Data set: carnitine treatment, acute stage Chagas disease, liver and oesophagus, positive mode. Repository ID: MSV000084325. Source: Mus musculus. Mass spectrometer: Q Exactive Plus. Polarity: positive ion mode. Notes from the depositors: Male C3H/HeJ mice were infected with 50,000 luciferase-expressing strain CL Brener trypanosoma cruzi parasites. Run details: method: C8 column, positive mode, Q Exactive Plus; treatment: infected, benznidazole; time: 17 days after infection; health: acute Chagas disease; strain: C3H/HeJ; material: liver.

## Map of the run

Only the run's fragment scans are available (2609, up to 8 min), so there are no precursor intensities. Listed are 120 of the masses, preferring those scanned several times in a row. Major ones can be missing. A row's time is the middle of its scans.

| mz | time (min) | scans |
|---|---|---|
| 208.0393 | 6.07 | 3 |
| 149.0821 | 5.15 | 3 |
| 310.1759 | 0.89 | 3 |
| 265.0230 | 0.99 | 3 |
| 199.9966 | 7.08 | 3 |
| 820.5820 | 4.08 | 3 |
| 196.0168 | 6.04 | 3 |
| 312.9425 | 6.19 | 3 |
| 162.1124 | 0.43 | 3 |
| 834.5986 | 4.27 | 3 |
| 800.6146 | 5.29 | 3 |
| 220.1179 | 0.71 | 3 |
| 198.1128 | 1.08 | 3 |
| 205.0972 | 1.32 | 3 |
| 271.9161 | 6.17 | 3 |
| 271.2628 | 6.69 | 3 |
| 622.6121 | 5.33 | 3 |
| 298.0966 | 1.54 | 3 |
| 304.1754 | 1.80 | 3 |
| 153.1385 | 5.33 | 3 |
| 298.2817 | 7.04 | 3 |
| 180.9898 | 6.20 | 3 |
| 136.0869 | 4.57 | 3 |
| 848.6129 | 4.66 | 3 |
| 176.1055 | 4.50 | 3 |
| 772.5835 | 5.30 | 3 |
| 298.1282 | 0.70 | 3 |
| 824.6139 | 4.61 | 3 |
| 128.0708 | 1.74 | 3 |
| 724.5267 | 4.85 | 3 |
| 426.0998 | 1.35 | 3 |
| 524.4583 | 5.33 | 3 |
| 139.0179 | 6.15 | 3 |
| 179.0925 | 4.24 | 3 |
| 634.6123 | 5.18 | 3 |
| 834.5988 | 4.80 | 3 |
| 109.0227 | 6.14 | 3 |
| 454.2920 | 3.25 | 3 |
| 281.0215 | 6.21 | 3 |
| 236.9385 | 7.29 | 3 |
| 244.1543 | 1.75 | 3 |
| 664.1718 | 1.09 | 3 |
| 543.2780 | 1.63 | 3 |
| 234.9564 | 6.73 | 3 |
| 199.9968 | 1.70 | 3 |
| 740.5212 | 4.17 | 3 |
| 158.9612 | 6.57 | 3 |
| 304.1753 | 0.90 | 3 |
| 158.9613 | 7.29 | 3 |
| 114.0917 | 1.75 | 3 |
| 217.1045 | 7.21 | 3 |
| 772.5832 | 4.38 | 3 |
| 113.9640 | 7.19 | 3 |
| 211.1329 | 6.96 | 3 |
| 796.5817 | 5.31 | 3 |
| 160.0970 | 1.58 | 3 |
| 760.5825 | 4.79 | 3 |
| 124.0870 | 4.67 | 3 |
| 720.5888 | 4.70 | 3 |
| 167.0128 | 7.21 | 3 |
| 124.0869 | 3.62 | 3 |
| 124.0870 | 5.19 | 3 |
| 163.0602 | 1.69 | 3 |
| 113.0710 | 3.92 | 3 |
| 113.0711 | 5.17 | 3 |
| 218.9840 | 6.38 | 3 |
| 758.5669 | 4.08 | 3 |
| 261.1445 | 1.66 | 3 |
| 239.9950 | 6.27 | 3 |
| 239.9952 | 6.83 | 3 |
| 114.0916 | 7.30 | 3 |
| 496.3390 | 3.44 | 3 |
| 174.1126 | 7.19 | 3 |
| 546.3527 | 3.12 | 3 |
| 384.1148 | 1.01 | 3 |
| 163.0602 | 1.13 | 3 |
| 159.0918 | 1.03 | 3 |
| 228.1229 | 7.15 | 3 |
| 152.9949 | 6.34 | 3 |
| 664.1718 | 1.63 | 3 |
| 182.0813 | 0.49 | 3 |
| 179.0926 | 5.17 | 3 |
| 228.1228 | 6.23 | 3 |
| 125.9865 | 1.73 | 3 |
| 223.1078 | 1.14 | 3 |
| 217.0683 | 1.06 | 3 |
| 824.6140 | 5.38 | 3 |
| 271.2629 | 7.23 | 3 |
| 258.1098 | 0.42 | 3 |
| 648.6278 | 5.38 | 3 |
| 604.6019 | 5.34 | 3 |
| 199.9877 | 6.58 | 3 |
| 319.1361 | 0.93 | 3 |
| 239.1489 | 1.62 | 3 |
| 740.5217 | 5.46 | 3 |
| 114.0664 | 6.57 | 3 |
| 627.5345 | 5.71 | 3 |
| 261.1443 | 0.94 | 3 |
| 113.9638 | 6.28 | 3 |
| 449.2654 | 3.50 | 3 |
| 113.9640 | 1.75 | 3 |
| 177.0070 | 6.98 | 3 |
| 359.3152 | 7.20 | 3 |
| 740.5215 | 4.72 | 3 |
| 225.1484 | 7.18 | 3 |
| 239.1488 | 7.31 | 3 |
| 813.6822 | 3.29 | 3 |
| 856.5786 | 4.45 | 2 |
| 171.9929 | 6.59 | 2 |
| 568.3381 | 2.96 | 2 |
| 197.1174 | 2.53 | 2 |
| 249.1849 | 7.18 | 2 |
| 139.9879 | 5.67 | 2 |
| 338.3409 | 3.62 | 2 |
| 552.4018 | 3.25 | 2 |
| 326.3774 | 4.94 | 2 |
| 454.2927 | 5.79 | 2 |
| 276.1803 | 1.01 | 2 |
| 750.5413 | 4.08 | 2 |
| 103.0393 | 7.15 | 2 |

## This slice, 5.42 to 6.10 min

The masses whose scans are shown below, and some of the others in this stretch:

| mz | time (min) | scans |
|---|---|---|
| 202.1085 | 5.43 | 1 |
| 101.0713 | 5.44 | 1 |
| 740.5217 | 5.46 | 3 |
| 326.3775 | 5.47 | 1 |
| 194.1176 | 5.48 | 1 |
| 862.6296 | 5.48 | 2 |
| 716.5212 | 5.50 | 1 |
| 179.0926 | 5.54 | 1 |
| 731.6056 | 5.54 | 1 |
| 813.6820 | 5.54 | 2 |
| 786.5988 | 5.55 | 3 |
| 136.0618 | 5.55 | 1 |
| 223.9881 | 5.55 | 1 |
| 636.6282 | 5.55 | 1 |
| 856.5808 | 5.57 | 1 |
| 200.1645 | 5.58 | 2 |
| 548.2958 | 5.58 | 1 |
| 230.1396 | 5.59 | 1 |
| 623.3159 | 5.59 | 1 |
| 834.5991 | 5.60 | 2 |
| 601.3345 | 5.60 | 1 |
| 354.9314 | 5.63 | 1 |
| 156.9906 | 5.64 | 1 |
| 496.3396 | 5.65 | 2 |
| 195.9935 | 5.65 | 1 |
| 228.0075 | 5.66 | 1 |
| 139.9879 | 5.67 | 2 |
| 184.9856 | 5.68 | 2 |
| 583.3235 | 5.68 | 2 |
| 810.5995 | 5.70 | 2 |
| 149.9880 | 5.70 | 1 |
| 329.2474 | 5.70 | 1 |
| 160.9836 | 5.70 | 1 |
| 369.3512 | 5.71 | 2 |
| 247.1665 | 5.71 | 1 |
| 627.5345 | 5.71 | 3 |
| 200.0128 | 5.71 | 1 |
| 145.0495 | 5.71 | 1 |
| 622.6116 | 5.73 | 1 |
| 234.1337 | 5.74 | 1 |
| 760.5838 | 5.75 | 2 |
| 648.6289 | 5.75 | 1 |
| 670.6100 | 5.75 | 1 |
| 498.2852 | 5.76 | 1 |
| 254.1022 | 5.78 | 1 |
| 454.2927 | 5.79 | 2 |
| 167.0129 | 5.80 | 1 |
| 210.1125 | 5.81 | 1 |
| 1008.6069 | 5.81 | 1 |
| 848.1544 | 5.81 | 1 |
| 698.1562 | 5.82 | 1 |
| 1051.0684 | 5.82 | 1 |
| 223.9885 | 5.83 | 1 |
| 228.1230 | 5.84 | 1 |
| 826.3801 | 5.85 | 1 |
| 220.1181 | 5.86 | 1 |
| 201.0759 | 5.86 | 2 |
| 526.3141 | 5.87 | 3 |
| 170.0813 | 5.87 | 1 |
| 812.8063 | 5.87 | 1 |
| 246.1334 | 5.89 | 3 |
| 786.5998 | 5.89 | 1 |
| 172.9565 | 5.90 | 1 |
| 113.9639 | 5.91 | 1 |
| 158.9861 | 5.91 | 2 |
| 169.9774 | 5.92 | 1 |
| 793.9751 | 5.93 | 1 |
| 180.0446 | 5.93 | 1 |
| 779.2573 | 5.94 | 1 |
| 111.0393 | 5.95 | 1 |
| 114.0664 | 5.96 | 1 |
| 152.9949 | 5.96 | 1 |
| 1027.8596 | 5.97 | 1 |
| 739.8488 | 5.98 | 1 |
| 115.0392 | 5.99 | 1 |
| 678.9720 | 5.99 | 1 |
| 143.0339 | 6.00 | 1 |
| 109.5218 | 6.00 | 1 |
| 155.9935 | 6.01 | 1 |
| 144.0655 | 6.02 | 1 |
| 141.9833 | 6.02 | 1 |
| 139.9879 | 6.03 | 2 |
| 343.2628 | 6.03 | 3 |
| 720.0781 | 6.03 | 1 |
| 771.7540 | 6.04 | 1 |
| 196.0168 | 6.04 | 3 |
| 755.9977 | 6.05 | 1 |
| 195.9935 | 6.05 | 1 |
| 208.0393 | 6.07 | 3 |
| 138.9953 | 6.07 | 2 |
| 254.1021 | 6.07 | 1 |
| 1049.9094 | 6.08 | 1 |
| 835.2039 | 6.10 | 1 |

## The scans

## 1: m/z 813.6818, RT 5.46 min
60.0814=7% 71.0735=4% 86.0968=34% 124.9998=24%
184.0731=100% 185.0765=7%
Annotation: Level 3: SM 42:2;O2 | C47H93N2O6P | [M+H]+.
Peaks: m/z 184.0731 C5H15NO4P+ | m/z 124.9998 C2H6O4P+ | m/z 86.0968 C5H12N+ | m/z 60.0814 C3H10N+

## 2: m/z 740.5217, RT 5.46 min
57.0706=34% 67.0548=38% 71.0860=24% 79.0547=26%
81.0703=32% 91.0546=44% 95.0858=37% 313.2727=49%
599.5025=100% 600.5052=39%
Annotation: The ion is C41H75NO8P+. Likely class: Glycerophospholipids.
Peaks: m/z 599.5025 C39H67O4+ | m/z 313.2727 C19H37O3+ | m/z 95.0858 C7H11+ | m/z 91.0546 C7H7+ | m/z 81.0703 C6H9+ | m/z 79.0547 C6H7+ | m/z 71.0860 C5H11+ | m/z 67.0548 C5H7+ | m/z 57.0706 C4H9+

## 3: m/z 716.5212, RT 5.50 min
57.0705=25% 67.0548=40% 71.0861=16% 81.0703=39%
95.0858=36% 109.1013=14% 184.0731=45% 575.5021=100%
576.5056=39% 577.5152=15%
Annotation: The ion is C39H75NO8P+. Likely class: Glycerophospholipids.
Peaks: m/z 575.5021 C37H67O4+ | m/z 184.0731 C5H15NO4P+ | m/z 109.1013 C8H13+ | m/z 95.0858 C7H11+ | m/z 81.0703 C6H9+ | m/z 71.0861 C5H11+ | m/z 67.0548 C5H7+ | m/z 57.0705 C4H9+

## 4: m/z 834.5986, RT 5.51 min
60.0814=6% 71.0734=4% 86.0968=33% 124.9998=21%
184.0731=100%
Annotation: Lipid PC 40:6 (C48H84NO8P, [M+H]+); chains and positions are not fixed.
Peaks: m/z 184.0731 C5H15NO4P+ | m/z 124.9998 C2H6O4P+ | m/z 86.0968 C5H12N+ | m/z 60.0814 C3H10N+

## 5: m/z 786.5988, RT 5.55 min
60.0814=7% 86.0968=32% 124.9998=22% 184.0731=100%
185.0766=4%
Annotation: phosphatidylcholine; PC 36:2; C44H84NO8P; [M+H]+.
Peaks: m/z 184.0731 C5H15NO4P+ | m/z 124.9998 C2H6O4P+ | m/z 86.0968 C5H12N+ | m/z 60.0814 C3H10N+

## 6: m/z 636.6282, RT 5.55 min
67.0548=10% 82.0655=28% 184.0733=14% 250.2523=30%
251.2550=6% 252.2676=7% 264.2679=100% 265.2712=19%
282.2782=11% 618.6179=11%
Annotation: Level 3: Cer 41:1;O2 | C41H81NO3 | [M+H]+. Sum composition; the individual chains are not resolved.
Peaks: m/z 618.6179 C41H80NO2+ (loss of H2O) | m/z 282.2782 C18H36NO+ | m/z 264.2679 C18H34N+ | m/z 250.2523 C17H32N+ | m/z 82.0655 C5H8N+ | m/z 67.0548 C5H7+

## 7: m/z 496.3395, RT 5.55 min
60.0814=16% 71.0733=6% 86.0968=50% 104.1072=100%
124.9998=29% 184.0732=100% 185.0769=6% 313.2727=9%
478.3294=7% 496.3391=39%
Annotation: [M+H]+ of LPC 16:0, C24H50NO7P (rule-based lipid annotation).
Peaks: m/z 496.3391 precursor | m/z 478.3294 C24H49NO6P+ (loss of H2O) | m/z 313.2727 C19H37O3+ | m/z 184.0732 C5H15NO4P+ | m/z 124.9998 C2H6O4P+ | m/z 104.1072 C5H14NO+ | m/z 86.0968 C5H12N+ | m/z 60.0814 C3H10N+

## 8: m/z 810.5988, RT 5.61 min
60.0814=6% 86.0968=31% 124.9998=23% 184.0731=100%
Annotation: Lipid: PC 38:4 (C46H84NO8P, [M+H]+).
Peaks: m/z 184.0731 C5H15NO4P+ | m/z 124.9998 C2H6O4P+ | m/z 86.0968 C5H12N+ | m/z 60.0814 C3H10N+

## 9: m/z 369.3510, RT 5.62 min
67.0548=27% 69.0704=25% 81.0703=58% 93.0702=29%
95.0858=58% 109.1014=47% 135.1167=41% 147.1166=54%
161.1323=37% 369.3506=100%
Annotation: The ion is C27H45+. Likely class: Steroids and steroid derivatives.
Peaks: m/z 369.3506 precursor | m/z 161.1323 C12H17+ | m/z 147.1166 C11H15+ | m/z 135.1167 C10H15+ | m/z 109.1014 C8H13+ | m/z 95.0858 C7H11+ | m/z 93.0702 C7H9+ | m/z 81.0703 C6H9+ | m/z 69.0704 C5H9+ | m/z 67.0548 C5H7+

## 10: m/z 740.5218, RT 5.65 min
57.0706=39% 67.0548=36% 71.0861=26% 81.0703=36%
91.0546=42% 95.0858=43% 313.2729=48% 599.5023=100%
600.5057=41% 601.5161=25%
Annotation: The ion is C41H75NO8P+. Likely class: Glycerophospholipids.
Peaks: m/z 599.5023 C39H67O4+ | m/z 313.2729 C19H37O3+ | m/z 95.0858 C7H11+ | m/z 91.0546 C7H7+ | m/z 81.0703 C6H9+ | m/z 71.0861 C5H11+ | m/z 67.0548 C5H7+ | m/z 57.0706 C4H9+

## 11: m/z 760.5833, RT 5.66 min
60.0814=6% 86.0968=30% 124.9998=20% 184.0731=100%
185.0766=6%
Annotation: Lipid: PC 34:1 (C42H82NO8P, [M+H]+).
Peaks: m/z 184.0731 C5H15NO4P+ | m/z 124.9998 C2H6O4P+ | m/z 86.0968 C5H12N+ | m/z 60.0814 C3H10N+

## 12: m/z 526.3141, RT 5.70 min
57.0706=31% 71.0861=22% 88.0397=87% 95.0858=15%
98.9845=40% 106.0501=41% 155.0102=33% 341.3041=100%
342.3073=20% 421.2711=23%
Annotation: Lipid LPS 18:0 (C24H48NO9P, [M+H]+); chains and positions are not fixed.
Peaks: m/z 421.2711 C21H42O6P+ | m/z 341.3041 C21H41O3+ | m/z 155.0102 C3H8O5P+ | m/z 106.0501 C3H8NO3+ | m/z 98.9845 H4O4P+ | m/z 95.0858 C7H11+ | m/z 88.0397 C3H6NO2+ | m/z 71.0861 C5H11+ | m/z 57.0706 C4H9+

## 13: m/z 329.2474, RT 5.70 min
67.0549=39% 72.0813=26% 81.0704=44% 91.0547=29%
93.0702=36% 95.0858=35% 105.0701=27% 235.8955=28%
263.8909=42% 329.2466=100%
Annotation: The ion is C22H33O2+.
Peaks: m/z 329.2466 precursor | m/z 105.0701 C8H9+ | m/z 95.0858 C7H11+ | m/z 93.0702 C7H9+ | m/z 91.0547 C7H7+ | m/z 81.0704 C6H9+ | m/z 67.0549 C5H7+

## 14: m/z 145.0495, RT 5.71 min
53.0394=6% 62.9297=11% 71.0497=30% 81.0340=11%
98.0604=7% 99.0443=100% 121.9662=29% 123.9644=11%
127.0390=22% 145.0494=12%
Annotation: The ion is C6H9O4+.
Peaks: m/z 145.0494 precursor | m/z 127.0390 C6H7O3+ (loss of H2O) | m/z 99.0443 C5H7O2+ (loss of CH2O2) | m/z 81.0340 C5H5O+ (loss of CH2O2 + H2O) | m/z 71.0497 C4H7O+ (loss of C2H2O3) | m/z 53.0394 C4H5+ (loss of C2H4O4)

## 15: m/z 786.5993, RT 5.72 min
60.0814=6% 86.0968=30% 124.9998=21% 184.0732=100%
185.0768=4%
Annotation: PC 36:2, C44H84NO8P, [M+H]+; phosphatidylcholine by its class-specific fragments.
Peaks: m/z 184.0732 C5H15NO4P+ | m/z 124.9998 C2H6O4P+ | m/z 86.0968 C5H12N+ | m/z 60.0814 C3H10N+

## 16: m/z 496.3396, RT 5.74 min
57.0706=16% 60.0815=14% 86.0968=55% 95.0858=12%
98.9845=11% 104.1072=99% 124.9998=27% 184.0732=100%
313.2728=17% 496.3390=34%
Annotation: lysophosphatidylcholine; LPC 16:0; C24H50NO7P; [M+H]+. Branching and the place of the chain on the backbone are not determined.
Peaks: m/z 496.3390 precursor | m/z 313.2728 C19H37O3+ | m/z 184.0732 C5H15NO4P+ | m/z 124.9998 C2H6O4P+ | m/z 104.1072 C5H14NO+ | m/z 98.9845 H4O4P+ | m/z 95.0858 C7H11+ | m/z 86.0968 C5H12N+ | m/z 60.0815 C3H10N+ | m/z 57.0706 C4H9+

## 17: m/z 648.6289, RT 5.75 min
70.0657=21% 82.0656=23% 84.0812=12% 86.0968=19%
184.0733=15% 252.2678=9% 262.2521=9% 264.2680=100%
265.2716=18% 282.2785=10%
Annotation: Level 3: Cer 18:1;O2/24:1 | C42H81NO3 | [M+H]+.
Peaks: m/z 282.2785 C18H36NO+ | m/z 264.2680 C18H34N+ | m/z 262.2521 C18H32N+ | m/z 252.2678 C17H34N+ | m/z 84.0812 C5H10N+ | m/z 82.0656 C5H8N+ | m/z 70.0657 C4H8N+

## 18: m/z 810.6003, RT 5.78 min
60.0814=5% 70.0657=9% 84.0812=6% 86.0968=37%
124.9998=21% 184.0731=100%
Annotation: Level 3: PC 38:4 | C46H84NO8P | [M+H]+.
Peaks: m/z 184.0731 C5H15NO4P+ | m/z 124.9998 C2H6O4P+ | m/z 86.0968 C5H12N+ | m/z 84.0812 C5H10N+ | m/z 70.0657 C4H8N+ | m/z 60.0814 C3H10N+

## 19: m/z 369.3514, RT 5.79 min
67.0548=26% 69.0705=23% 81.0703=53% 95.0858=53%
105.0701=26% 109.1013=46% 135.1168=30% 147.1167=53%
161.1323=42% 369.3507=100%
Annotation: The ion is C27H45+. Likely class: Steroids and steroid derivatives.
Peaks: m/z 369.3507 precursor | m/z 161.1323 C12H17+ | m/z 147.1167 C11H15+ | m/z 135.1168 C10H15+ | m/z 109.1013 C8H13+ | m/z 105.0701 C8H9+ | m/z 95.0858 C7H11+ | m/z 81.0703 C6H9+ | m/z 69.0705 C5H9+ | m/z 67.0548 C5H7+

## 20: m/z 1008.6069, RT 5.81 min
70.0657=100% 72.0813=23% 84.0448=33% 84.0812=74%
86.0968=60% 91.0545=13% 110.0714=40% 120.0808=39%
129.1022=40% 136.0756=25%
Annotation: Fragments with one fitting formula: 120.0808 C8H10N+, 110.0714 C5H8N3+, 91.0545 C7H7+, 86.0968 C5H12N+, 84.0812 C5H10N+, 84.0448 C4H6NO+, 72.0813 C4H10N+, 70.0657 C4H8N+. No formula scored well. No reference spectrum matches.

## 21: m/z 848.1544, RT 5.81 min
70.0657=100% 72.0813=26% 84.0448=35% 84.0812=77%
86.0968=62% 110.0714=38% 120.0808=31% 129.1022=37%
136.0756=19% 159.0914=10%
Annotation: Fragments with one fitting formula: 159.0914 C10H11N2+, 120.0808 C8H10N+, 110.0714 C5H8N3+, 86.0968 C5H12N+, 84.0812 C5H10N+, 84.0448 C4H6NO+, 72.0813 C4H10N+, 70.0657 C4H8N+. No formula scored well. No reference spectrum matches.

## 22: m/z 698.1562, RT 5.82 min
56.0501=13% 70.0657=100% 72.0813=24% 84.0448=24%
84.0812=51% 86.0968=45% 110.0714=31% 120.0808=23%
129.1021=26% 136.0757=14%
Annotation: Fragments with one fitting formula: 120.0808 C8H10N+, 110.0714 C5H8N3+, 86.0968 C5H12N+, 84.0812 C5H10N+, 84.0448 C4H6NO+, 72.0813 C4H10N+, 70.0657 C4H8N+, 56.0501 C3H6N+. No formula scored well. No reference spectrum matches.

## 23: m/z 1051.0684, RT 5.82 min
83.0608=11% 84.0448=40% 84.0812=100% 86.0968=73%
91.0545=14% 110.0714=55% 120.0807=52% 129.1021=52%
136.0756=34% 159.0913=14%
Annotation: Fragments with one fitting formula: 159.0913 C10H11N2+, 120.0807 C8H10N+, 110.0714 C5H8N3+, 91.0545 C7H7+, 86.0968 C5H12N+, 84.0812 C5H10N+, 84.0448 C4H6NO+, 83.0608 C4H7N2+. No formula scored well. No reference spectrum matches.

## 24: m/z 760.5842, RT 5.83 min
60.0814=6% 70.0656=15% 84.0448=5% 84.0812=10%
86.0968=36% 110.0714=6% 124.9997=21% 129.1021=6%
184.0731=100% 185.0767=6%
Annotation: PC 34:1, C42H82NO8P, [M+H]+; phosphatidylcholine by its class-specific fragments.
Peaks: m/z 184.0731 C5H15NO4P+ | m/z 124.9997 C2H6O4P+ | m/z 86.0968 C5H12N+ | m/z 84.0812 C5H10N+ | m/z 84.0448 C4H6NO+ | m/z 70.0656 C4H8N+ | m/z 60.0814 C3H10N+

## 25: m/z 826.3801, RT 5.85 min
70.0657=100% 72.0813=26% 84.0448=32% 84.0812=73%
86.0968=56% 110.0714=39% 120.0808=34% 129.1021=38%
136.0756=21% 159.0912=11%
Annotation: Fragments with one fitting formula: 159.0912 C10H11N2+, 120.0808 C8H10N+, 110.0714 C5H8N3+, 86.0968 C5H12N+, 84.0812 C5H10N+, 84.0448 C4H6NO+, 72.0813 C4H10N+, 70.0657 C4H8N+. No formula scored well. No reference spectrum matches.

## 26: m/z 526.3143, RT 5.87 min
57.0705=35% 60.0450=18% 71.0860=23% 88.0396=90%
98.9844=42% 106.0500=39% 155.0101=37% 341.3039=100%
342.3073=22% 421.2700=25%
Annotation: Lipid LPS 18:0 (C24H48NO9P, [M+H]+); chains and positions are not fixed.
Peaks: m/z 421.2700 C21H42O6P+ | m/z 341.3039 C21H41O3+ | m/z 155.0101 C3H8O5P+ | m/z 106.0500 C3H8NO3+ | m/z 98.9844 H4O4P+ | m/z 88.0396 C3H6NO2+ | m/z 71.0860 C5H11+ | m/z 60.0450 C2H6NO+ | m/z 57.0705 C4H9+

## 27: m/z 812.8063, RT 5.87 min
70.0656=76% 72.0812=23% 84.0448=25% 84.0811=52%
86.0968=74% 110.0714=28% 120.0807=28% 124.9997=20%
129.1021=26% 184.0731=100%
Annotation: Fragments with one fitting formula: 120.0807 C8H10N+, 110.0714 C5H8N3+, 86.0968 C5H12N+, 84.0811 C5H10N+, 84.0448 C4H6NO+, 72.0812 C4H10N+, 70.0656 C4H8N+. No formula scored well. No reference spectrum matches.

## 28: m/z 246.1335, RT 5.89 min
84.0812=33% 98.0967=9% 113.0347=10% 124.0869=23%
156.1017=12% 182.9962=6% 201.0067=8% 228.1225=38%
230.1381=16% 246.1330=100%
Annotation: The ion is C11H20NO5+. This ion alone may not settle the call.
Peaks: m/z 246.1330 precursor | m/z 228.1225 C11H18NO4+ (loss of H2O) | m/z 156.1017 C8H14NO2+ (loss of C3H6O3) | m/z 98.0967 C6H12N+ | m/z 84.0812 C5H10N+

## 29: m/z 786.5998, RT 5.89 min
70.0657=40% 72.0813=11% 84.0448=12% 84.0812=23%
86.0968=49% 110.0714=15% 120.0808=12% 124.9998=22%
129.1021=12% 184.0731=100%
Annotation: phosphatidylcholine; PC 36:2; C44H84NO8P; [M+H]+.
Peaks: m/z 184.0731 C5H15NO4P+ | m/z 124.9998 C2H6O4P+ | m/z 120.0808 C8H10N+ | m/z 86.0968 C5H12N+ | m/z 84.0812 C5H10N+ | m/z 84.0448 C4H6NO+ | m/z 72.0813 C4H10N+ | m/z 70.0657 C4H8N+

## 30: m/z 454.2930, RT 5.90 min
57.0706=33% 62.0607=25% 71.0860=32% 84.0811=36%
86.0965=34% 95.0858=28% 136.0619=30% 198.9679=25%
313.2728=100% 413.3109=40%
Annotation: The ion is C21H45NO7P+. Likely class: Glycerophospholipids.
Peaks: m/z 313.2728 C19H37O3+ | m/z 95.0858 C7H11+ | m/z 86.0965 C5H12N+ | m/z 84.0811 C5H10N+ | m/z 71.0860 C5H11+ | m/z 62.0607 C2H8NO+ | m/z 57.0706 C4H9+

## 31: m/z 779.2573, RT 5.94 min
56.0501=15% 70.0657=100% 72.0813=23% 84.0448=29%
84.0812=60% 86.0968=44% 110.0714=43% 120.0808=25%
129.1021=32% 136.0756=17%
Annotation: Fragments with one fitting formula: 120.0808 C8H10N+, 110.0714 C5H8N3+, 86.0968 C5H12N+, 84.0812 C5H10N+, 84.0448 C4H6NO+, 72.0813 C4H10N+, 70.0657 C4H8N+, 56.0501 C3H6N+. No formula scored well. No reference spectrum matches.

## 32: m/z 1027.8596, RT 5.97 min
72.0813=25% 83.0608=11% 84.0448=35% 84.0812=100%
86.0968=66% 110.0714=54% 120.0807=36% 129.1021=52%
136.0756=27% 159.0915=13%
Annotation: Fragments with one fitting formula: 159.0915 C10H11N2+, 120.0807 C8H10N+, 110.0714 C5H8N3+, 86.0968 C5H12N+, 84.0812 C5H10N+, 84.0448 C4H6NO+, 83.0608 C4H7N2+, 72.0813 C4H10N+. No formula scored well. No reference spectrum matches.

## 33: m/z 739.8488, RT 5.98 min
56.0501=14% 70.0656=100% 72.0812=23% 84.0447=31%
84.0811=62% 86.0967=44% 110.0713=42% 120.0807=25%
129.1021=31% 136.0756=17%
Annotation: Fragments with one fitting formula: 120.0807 C8H10N+, 110.0713 C5H8N3+, 86.0967 C5H12N+, 84.0811 C5H10N+, 84.0447 C4H6NO+, 72.0812 C4H10N+, 70.0656 C4H8N+, 56.0501 C3H6N+. No formula scored well. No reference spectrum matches.

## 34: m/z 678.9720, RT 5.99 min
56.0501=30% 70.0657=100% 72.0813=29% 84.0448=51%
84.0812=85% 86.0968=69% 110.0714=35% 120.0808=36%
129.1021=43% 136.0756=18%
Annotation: Fragments with one fitting formula: 120.0808 C8H10N+, 110.0714 C5H8N3+, 86.0968 C5H12N+, 84.0812 C5H10N+, 84.0448 C4H6NO+, 72.0813 C4H10N+, 70.0657 C4H8N+, 56.0501 C3H6N+. No formula scored well. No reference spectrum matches.

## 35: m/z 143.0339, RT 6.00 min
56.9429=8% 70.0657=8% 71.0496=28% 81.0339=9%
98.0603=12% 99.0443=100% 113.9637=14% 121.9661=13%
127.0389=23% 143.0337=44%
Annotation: The ion is C6H7O4+.
Peaks: m/z 143.0337 precursor | m/z 99.0443 C5H7O2+ (loss of CO2) | m/z 81.0339 C5H5O+ (loss of CH2O3) | m/z 71.0496 C4H7O+ (loss of C2O3)

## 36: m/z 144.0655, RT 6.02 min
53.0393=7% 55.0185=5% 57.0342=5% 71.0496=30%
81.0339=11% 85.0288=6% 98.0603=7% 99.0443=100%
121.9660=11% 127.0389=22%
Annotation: The ion is C6H10NO3+.
Chance of each structure for C6H6O3 [M+NH4]+: 0.08 3-hydroxy-5-methylfuran-2-carbaldehyde, Cc1cc(O)c(C=O)o1 | 0.07 2-methyl-5-methylenefuran-3,4-dione, C=C1OC(C)C(=O)C1=O | 0.85 none of these
Peaks: m/z 127.0389 C6H7O3+ (loss of NH3) | m/z 99.0443 C5H7O2+ (loss of CH3NO) | m/z 85.0288 C4H5O2+ (loss of C2H5NO) | m/z 81.0339 C5H5O+ (loss of CH5NO2) | m/z 71.0496 C4H7O+ (loss of C2H3NO2) | m/z 57.0342 C3H5O+ (loss of C3H5NO2) | m/z 55.0185 C3H3O+ (loss of C3H7NO2) | m/z 53.0393 C4H5+ (loss of C2H5NO3)

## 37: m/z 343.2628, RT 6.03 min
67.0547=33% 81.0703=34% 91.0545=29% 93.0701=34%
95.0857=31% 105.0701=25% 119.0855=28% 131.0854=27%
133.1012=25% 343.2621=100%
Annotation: The ion is C23H35O2+. Likely class: Fatty Acyls.
Peaks: m/z 343.2621 precursor | m/z 133.1012 C10H13+ | m/z 131.0854 C10H11+ | m/z 119.0855 C9H11+ | m/z 105.0701 C8H9+ | m/z 95.0857 C7H11+ | m/z 93.0701 C7H9+ | m/z 91.0545 C7H7+ | m/z 81.0703 C6H9+ | m/z 67.0547 C5H7+

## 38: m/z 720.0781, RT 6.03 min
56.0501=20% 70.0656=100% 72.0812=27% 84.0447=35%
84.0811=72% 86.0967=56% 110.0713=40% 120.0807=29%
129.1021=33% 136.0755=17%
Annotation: Fragments with one fitting formula: 120.0807 C8H10N+, 110.0713 C5H8N3+, 86.0967 C5H12N+, 84.0811 C5H10N+, 84.0447 C4H6NO+, 72.0812 C4H10N+, 70.0656 C4H8N+, 56.0501 C3H6N+. No formula scored well. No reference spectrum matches.

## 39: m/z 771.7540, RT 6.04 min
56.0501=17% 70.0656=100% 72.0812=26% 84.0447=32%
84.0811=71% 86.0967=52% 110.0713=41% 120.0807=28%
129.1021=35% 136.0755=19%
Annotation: Fragments with one fitting formula: 120.0807 C8H10N+, 110.0713 C5H8N3+, 86.0967 C5H12N+, 84.0811 C5H10N+, 84.0447 C4H6NO+, 72.0812 C4H10N+, 70.0656 C4H8N+, 56.0501 C3H6N+. No formula scored well. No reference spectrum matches.

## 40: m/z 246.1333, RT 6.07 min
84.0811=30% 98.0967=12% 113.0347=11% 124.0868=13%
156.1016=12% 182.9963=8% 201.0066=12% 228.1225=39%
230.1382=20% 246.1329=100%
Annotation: The ion is C11H20NO5+. This ion alone may not settle the call.
Peaks: m/z 246.1329 precursor | m/z 228.1225 C11H18NO4+ (loss of H2O) | m/z 156.1016 C8H14NO2+ (loss of C3H6O3) | m/z 98.0967 C6H12N+ | m/z 84.0811 C5H10N+

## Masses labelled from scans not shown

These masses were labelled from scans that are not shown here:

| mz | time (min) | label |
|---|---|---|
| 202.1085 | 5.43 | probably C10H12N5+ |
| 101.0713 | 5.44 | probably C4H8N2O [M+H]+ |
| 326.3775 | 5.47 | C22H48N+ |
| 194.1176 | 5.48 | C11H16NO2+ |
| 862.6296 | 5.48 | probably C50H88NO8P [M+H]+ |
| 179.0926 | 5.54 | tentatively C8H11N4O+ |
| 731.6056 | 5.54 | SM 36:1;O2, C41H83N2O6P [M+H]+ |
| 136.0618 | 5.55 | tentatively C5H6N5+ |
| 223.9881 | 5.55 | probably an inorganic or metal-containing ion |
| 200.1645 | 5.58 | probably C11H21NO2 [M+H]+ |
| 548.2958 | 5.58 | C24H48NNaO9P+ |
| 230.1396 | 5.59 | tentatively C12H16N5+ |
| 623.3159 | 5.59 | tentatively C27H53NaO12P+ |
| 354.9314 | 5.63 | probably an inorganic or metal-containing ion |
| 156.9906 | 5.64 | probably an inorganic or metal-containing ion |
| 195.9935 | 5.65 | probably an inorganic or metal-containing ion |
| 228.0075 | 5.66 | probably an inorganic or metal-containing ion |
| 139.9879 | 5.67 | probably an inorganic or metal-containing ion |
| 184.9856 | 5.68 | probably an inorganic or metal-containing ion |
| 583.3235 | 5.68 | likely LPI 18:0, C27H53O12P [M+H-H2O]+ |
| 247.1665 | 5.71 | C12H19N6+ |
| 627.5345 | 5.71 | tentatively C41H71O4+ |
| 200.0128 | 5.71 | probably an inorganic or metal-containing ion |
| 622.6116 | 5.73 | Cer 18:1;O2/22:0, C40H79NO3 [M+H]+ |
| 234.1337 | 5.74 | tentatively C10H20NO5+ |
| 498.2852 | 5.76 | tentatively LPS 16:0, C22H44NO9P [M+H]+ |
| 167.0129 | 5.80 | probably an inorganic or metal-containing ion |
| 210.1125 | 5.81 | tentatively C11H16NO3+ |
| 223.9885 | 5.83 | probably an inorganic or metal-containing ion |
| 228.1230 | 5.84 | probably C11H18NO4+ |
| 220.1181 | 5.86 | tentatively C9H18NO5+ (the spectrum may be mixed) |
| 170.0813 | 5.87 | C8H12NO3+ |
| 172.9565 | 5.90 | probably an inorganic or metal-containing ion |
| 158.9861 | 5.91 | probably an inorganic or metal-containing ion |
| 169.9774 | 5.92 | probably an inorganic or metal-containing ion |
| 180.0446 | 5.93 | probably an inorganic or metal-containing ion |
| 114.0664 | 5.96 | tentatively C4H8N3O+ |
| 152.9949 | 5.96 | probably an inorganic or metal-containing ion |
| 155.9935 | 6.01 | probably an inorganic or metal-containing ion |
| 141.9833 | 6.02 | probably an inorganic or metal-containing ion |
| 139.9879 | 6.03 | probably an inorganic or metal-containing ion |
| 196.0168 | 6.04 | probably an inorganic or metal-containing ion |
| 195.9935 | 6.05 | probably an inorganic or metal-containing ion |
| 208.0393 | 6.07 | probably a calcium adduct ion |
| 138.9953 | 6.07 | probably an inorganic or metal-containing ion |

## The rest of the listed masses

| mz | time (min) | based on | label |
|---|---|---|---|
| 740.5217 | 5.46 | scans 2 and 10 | C41H75NO8P+ |
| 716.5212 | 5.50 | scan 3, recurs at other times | C39H75NO8P+ (perhaps background, or a peak's tail) |
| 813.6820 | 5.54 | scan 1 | SM 42:2;O2, C47H93N2O6P [M+H]+ |
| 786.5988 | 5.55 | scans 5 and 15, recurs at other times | PC 36:2, C44H84NO8P [M+H]+ (perhaps background, or a peak's tail) |
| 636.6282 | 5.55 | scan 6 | Cer 41:1;O2, C41H81NO3 [M+H]+ |
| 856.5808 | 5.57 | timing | probably [M+Na]+ of the molecule that gives 834.5991 (PC 40:6) |
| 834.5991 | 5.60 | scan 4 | PC 40:6, C48H84NO8P [M+H]+ |
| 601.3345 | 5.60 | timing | probably [M+H]+ of the molecule that gives 583.3235 (likely LPI 18:0) |
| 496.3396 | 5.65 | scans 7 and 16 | LPC 16:0, C24H50NO7P [M+H]+ |
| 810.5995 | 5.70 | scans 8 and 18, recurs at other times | PC 38:4, C46H84NO8P [M+H]+ (perhaps background, or a peak's tail) |
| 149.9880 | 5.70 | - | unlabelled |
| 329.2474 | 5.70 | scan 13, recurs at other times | C22H33O2+ (perhaps background, or a peak's tail) |
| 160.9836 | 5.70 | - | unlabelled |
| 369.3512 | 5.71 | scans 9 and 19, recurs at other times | C27H45+ (perhaps background, or a peak's tail) |
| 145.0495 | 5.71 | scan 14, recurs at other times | C6H9O4+ (perhaps background, or a peak's tail) |
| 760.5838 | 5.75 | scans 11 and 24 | PC 34:1, C42H82NO8P [M+H]+ |
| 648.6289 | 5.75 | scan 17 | Cer 18:1;O2/24:1, C42H81NO3 [M+H]+ |
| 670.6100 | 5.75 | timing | probably [M+Na]+ of the molecule that gives 648.6289 (Cer 18:1;O2/24:1) |
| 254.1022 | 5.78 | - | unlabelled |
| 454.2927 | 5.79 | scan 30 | C21H45NO7P+ |
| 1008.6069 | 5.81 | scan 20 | unlabelled |
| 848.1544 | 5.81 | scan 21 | unlabelled |
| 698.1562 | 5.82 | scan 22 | unlabelled |
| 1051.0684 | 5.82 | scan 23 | unlabelled |
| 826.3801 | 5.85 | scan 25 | unlabelled |
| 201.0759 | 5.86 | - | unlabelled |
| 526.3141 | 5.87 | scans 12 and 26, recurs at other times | LPS 18:0, C24H48NO9P [M+H]+ (perhaps background, or a peak's tail) |
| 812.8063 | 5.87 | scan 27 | unlabelled |
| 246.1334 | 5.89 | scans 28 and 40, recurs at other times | probably C11H20NO5+ (perhaps background, or a peak's tail) |
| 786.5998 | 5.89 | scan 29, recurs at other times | PC 36:2, C44H84NO8P [M+H]+ (perhaps background, or a peak's tail) |
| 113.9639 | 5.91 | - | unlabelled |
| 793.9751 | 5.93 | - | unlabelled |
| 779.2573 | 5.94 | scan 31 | unlabelled |
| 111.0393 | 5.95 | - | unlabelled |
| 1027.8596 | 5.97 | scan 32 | unlabelled |
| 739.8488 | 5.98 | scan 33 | unlabelled |
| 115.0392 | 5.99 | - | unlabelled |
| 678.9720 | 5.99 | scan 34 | unlabelled |
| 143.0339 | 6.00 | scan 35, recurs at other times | C6H7O4+ (perhaps background, or a peak's tail) |
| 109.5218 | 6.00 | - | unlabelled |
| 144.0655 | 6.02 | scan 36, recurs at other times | C6H10NO3+ (perhaps background, or a peak's tail) |
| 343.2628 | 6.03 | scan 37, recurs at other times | C23H35O2+ (perhaps background, or a peak's tail) |
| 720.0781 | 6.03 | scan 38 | unlabelled |
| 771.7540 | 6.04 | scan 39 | unlabelled |
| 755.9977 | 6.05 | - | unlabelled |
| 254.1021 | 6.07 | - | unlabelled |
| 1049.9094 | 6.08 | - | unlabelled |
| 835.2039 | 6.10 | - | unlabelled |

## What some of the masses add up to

- At 5.60 min, 2 masses probably come from one molecule, PC 40:6 (C48H84NO8P): 834.5991 [M+H]+ and 856.5808 [M+Na]+.
- At 5.68 min, 2 masses probably come from one molecule, likely LPI 18:0 (C27H53O12P): 583.3235 [M+H-H2O]+ and 601.3345 [M+H]+.
- At 5.75 min, 2 masses probably come from one molecule, Cer 18:1;O2/24:1 (C42H81NO3): 648.6289 [M+H]+ and 670.6100 [M+Na]+.